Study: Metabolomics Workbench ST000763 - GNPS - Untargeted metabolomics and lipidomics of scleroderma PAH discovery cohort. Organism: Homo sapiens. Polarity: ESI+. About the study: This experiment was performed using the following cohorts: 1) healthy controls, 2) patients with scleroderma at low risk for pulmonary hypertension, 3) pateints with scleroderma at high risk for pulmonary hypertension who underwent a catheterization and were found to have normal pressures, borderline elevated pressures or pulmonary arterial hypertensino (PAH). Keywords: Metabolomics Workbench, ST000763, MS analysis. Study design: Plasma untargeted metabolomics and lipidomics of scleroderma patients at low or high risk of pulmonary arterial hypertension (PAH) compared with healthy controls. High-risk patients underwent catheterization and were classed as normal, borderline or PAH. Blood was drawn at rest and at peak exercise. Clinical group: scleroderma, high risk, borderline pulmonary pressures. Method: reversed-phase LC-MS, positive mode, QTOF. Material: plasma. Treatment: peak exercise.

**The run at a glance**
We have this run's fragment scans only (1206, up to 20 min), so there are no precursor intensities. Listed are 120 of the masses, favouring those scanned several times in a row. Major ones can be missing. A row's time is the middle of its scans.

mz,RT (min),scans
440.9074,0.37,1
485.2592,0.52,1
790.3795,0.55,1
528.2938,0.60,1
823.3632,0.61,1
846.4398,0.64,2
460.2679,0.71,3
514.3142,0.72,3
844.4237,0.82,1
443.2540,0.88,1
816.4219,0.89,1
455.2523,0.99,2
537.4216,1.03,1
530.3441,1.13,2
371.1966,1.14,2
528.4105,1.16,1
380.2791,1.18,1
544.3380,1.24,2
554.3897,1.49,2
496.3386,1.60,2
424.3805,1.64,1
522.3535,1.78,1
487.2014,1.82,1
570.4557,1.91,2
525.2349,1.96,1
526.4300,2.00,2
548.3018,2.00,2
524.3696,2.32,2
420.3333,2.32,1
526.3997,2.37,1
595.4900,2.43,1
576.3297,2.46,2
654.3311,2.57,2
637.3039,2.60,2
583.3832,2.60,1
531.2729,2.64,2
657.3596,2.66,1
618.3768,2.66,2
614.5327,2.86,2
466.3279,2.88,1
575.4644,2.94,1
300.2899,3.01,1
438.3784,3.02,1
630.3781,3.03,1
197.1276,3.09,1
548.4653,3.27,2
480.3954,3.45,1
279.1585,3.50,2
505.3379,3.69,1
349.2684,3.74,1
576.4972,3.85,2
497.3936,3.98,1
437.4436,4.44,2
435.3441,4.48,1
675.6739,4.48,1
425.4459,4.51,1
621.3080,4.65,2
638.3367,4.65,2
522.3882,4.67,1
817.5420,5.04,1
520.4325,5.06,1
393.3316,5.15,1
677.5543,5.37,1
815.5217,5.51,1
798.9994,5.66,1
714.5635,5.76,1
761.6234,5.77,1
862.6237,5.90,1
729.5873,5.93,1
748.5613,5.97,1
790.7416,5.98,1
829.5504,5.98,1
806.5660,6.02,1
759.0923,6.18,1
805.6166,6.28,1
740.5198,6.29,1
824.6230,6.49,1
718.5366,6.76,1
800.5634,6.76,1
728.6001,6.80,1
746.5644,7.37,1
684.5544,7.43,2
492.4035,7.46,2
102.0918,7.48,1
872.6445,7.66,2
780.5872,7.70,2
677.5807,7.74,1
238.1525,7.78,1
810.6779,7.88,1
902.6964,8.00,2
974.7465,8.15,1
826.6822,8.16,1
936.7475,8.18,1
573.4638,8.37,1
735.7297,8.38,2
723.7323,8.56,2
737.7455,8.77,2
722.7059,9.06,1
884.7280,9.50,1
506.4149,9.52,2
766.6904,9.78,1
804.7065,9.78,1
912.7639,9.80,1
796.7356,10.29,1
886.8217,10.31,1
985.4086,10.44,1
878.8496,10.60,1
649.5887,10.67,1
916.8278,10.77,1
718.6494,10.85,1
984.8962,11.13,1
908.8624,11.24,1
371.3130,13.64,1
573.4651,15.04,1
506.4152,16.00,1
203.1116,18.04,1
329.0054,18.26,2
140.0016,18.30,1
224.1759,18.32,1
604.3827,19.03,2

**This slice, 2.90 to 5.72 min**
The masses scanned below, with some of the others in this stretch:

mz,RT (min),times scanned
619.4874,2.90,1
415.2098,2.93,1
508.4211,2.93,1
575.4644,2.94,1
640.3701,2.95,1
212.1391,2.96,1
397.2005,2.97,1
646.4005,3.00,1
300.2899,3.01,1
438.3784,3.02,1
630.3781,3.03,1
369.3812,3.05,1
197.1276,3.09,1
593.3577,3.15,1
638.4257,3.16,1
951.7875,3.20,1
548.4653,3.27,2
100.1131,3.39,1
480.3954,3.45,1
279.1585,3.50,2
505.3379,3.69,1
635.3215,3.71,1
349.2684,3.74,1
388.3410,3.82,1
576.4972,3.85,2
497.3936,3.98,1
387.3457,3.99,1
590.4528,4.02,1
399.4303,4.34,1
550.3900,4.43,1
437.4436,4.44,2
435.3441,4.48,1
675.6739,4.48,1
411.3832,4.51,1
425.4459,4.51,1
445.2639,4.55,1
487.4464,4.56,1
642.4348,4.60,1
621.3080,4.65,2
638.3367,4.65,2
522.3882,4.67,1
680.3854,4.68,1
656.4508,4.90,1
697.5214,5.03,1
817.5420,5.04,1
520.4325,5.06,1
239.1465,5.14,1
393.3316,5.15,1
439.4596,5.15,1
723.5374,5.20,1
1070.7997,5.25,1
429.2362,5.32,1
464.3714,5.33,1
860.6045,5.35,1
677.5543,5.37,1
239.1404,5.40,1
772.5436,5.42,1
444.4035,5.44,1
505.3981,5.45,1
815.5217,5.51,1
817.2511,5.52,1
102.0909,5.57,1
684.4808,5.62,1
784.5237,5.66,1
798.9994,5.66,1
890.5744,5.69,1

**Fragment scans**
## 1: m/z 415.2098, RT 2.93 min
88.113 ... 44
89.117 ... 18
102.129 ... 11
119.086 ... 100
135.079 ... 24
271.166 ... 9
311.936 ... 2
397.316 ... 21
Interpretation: Low-mass fragments fit 119.086 C9H11+, 102.129 C6H16N+, 88.113 C5H14N+.

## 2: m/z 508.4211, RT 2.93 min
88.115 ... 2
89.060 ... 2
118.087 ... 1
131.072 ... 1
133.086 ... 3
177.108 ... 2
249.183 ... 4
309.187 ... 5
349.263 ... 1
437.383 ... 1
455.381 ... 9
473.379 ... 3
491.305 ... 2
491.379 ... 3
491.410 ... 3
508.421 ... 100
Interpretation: Low-mass fragments fit 118.087 C5H12NO2+, 89.060 C4H9O2+.

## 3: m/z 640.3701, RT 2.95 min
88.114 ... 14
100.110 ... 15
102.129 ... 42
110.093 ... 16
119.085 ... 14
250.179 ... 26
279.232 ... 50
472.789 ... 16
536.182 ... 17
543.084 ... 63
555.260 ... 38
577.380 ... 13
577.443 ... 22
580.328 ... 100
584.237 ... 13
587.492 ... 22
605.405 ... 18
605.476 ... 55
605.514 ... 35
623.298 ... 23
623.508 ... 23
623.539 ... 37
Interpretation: Low-mass fragments fit 119.085 C9H11+, 102.129 C6H16N+.

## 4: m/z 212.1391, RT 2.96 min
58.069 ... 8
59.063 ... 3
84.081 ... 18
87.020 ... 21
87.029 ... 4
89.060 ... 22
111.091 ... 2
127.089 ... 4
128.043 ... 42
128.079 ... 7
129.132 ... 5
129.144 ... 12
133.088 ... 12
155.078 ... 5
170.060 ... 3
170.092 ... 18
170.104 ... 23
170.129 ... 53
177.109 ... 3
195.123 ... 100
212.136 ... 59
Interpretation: Precursor loses C2H2O to 170.129, C3H6 to 170.092. Low-mass fragments fit 89.060 C4H9O2+, 84.081 C5H10N+.

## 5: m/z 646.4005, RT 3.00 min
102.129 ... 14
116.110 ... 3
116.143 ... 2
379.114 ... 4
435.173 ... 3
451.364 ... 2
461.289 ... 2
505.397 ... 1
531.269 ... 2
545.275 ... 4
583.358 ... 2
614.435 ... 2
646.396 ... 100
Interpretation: Low-mass fragments fit 116.143 C7H18N+, 102.129 C6H16N+.

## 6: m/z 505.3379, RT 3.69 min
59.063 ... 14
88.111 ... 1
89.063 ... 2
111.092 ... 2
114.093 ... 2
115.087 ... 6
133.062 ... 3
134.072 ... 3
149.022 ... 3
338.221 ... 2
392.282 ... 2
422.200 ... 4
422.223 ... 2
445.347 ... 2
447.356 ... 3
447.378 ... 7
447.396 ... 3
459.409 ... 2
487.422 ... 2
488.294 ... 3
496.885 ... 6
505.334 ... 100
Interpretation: Low-mass fragments fit 115.087 C5H11N2O+, 111.092 C6H11N2+, 88.111 C5H14N+.

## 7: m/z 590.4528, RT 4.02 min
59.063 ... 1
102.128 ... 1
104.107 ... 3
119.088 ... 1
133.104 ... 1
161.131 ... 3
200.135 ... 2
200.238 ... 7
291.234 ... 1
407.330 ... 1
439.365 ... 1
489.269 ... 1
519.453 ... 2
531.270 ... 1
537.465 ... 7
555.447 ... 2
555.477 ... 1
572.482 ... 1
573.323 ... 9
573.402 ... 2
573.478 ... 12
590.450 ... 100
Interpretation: Low-mass fragments fit 104.107 C5H14NO+, 102.128 C6H16N+.

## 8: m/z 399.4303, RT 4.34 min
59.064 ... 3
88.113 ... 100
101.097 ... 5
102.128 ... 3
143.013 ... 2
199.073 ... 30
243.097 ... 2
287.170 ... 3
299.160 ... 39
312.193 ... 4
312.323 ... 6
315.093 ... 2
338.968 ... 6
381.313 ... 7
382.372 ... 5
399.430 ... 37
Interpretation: Low-mass fragments fit 101.097 C6H13O+, 88.113 C5H14N+.

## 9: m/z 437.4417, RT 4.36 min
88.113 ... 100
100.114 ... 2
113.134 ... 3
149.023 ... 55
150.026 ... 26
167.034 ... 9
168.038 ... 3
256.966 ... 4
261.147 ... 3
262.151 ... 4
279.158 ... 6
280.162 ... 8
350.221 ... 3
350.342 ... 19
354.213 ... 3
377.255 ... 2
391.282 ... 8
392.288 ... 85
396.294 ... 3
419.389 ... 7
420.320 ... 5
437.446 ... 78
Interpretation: Best ion formula, uncertain: C28H57N2O+. This scan alone may not settle the call.

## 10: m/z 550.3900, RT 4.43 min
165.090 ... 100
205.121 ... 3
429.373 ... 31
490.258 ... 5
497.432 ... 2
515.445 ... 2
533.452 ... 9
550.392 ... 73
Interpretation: Best ion formula, uncertain: C32H56NO4S+. (p = 0.87).
Peak assignments:
  165.090: C10H13O2+
  550.392: precursor

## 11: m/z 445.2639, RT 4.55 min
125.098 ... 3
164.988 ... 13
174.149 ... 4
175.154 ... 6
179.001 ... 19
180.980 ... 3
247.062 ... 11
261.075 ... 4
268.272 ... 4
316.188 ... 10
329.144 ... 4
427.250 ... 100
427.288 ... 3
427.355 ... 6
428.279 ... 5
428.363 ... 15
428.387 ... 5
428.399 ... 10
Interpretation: Candidate ion formulas, none certain: C23H41O6S+, score 0.14.

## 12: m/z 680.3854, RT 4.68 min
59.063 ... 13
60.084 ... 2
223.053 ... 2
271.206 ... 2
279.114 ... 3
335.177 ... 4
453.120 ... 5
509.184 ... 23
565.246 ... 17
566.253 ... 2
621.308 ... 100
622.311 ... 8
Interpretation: Candidate ion formulas, none certain: C32H58NO14+, score 0.24.

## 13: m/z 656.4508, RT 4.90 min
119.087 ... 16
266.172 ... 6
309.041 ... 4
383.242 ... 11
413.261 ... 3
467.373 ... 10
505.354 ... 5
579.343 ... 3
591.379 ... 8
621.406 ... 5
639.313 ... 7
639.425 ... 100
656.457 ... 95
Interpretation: Precursor loses NH3 to 639.425. Low-mass fragments fit 119.087 C9H11+.

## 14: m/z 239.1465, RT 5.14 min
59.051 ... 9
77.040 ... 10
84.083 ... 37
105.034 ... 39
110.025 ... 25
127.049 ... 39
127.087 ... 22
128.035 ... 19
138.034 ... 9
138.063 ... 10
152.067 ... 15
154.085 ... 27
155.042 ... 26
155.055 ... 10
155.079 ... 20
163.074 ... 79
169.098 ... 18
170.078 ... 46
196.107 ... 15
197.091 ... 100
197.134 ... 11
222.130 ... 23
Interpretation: No annotation.

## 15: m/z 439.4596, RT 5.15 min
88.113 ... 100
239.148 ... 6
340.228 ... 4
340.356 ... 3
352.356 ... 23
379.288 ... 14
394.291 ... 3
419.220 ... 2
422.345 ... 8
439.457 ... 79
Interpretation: Candidate ion formulas, none certain: C28H59N2O+, score 0.17. Low-mass fragments fit 88.113 C5H14N+.

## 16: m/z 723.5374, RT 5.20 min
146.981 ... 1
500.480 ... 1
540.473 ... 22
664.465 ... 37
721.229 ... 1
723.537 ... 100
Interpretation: Likely formula C39H77N2O6P ([M+Na]+, ion C39H77N2NaO6P+). (p = 0.97).
Peak assignments:
  664.465: C36H68NNaO6P+ (C3H9N lost)
  723.537: precursor

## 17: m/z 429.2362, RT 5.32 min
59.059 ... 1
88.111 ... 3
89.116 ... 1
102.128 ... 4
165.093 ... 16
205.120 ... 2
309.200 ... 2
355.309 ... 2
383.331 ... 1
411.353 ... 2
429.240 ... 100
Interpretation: Low-mass fragments fit 102.128 C6H16N+, 88.111 C5H14N+.

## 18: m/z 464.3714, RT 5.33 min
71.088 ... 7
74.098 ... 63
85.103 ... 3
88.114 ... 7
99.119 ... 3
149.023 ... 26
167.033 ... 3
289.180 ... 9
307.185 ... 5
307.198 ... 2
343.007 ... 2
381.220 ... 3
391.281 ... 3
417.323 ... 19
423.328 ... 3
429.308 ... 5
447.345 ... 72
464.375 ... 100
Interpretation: Best ion formula, uncertain: C28H50NO4+. (p = 0.76).
Peak assignments:
  149.023: C8H5O3+
  167.033: C8H7O4+
  417.323: C26H43NO3+•
  447.345: C28H47O4+ (NH3 lost)
  464.375: precursor

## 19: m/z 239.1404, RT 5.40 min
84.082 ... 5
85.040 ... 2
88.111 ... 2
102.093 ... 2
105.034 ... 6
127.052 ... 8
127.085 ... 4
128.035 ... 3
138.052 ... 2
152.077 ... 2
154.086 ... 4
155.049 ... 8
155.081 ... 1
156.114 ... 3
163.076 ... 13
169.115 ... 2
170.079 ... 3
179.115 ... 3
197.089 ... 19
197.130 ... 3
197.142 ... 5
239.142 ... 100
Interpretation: Precursor loses C2H2O to 197.130. Low-mass fragments fit 128.035 C5H6NO3+, 88.111 C5H14N+, 85.040 C3H5N2O+.

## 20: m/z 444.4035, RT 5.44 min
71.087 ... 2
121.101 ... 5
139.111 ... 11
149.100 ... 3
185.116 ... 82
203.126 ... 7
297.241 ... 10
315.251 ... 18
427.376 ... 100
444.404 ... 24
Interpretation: The ion is C26H54NO4+. (p = 1.00). Likely class: Fatty Acyls.
Peak assignments:
  121.101: C9H13+
  139.111: C9H15O+
  185.116: C10H17O3+
  203.126: C10H19O4+
  315.251: C18H35O4+ (C8H19N lost)
  427.376: C26H51O4+ (NH3 lost)
  444.404: precursor

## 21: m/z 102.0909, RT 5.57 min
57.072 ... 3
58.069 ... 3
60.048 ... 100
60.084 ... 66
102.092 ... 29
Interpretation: Best ion formula, uncertain: C5H12NO+.

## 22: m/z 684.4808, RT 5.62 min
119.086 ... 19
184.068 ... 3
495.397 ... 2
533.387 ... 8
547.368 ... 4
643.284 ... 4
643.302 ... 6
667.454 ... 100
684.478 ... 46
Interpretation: Precursor loses NH3 to 667.454. Low-mass fragments fit 119.086 C9H11+.

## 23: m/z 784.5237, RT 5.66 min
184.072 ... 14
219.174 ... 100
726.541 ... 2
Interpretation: [M+H]+ of C48H69N3O6; best candidate, uncertain: Irganox 3114, CC(C)(C)c1cc(Cn2c(=O)n(Cc3cc(C(C)(C)C)c(O)c(C(C)(C)C)c3)c(=O)n(Cc3cc(C(C)(C)C)c(O)c(C(C)(C)C)c3)c2=O)cc(C(C)(C)C)c1O. (p = 0.60). Likely class: Benzene and substituted derivatives.
Peak assignments:
  184.072: C7H10N3O3+
  219.174: C15H23O+
Candidates for C48H69N3O6 [M+H]+, with the chance of each:
  Irganox 3114, CC(C)(C)c1cc(Cn2c(=O)n(Cc3cc(C(C)(C)C)c(O)c(C(C)(C)C)c3)c(=O)n(Cc3cc(C(C)(C)C)c(O)c(C(C)(C)C)c3)c2=O)cc(C(C)(C)C)c1O 60%
  CC(C)(C)c1cc(Cn2c(=O)n(Cc3cc(C(C)(C)C)c(O)c(C(C)(C)C)c3)c(=O)n(Cc3ccc(C(C)(C)C)c(O)c3C(C)(C)C)c2=O)cc(C(C)(C)C)c1O 3%
  something else 37%

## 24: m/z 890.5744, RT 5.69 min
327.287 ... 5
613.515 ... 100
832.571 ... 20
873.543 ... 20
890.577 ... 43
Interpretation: The ion is C46H85NO13P+. (p = 0.98). Likely class: Glycerophospholipids.
Peak assignments:
  327.287: C20H39O3+
  873.543: C46H82O13P+ (NH3 lost)
  890.577: precursor

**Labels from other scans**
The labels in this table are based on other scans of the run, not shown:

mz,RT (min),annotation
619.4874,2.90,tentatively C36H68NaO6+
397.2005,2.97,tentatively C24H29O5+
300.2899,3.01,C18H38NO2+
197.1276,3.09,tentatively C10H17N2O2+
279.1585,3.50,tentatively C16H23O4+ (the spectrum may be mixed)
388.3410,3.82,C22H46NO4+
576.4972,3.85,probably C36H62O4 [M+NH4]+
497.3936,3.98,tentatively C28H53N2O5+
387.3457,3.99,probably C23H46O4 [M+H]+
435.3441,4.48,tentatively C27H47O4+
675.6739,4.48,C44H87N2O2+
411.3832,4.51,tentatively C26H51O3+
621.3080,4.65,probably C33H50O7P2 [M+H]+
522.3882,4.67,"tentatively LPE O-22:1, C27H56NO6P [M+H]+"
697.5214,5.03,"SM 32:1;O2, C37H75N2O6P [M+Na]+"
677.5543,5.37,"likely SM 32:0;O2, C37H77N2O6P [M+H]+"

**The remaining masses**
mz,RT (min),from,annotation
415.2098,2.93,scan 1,unlabelled
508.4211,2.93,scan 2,unlabelled
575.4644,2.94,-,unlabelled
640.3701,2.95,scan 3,unlabelled
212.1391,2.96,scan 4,unlabelled
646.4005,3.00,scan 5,unlabelled
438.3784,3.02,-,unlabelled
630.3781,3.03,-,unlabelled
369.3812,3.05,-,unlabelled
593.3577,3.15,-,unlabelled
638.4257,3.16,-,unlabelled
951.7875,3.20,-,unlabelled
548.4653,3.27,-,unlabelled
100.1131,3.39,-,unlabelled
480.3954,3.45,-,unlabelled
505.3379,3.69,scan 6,unlabelled
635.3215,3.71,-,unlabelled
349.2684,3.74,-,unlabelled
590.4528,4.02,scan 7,unlabelled
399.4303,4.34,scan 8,unlabelled
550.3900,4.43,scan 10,tentatively C32H56NO4S+
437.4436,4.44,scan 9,tentatively C28H57N2O+
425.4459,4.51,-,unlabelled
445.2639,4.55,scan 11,unlabelled
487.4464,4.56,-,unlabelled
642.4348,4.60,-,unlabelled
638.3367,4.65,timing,probably [M+NH4]+ of the molecule that gives 621.3080 (C33H50O7P2)
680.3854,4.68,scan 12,unlabelled
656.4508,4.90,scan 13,unlabelled
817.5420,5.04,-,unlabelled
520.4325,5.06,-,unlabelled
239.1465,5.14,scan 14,unlabelled
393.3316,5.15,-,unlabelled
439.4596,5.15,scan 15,unlabelled
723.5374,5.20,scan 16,probably C39H77N2O6P [M+Na]+
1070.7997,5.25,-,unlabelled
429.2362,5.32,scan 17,unlabelled
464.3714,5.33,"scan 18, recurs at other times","tentatively C28H50NO4+ (perhaps background, or a peak's tail)"
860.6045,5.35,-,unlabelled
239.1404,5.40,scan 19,unlabelled
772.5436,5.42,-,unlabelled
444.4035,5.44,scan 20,C26H54NO4+
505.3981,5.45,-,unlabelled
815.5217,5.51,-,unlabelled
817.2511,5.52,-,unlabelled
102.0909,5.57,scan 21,tentatively C5H12NO+
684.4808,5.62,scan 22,unlabelled
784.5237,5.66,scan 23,"tentatively Irganox 3114, C48H69N3O6 [M+H]+, usually a lab contaminant"
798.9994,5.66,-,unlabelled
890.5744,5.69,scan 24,C46H85NO13P+

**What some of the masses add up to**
- At 4.65 min, 2 masses probably come from one molecule, C33H50O7P2: 621.3080 [M+H]+ and 638.3367 [M+NH4]+.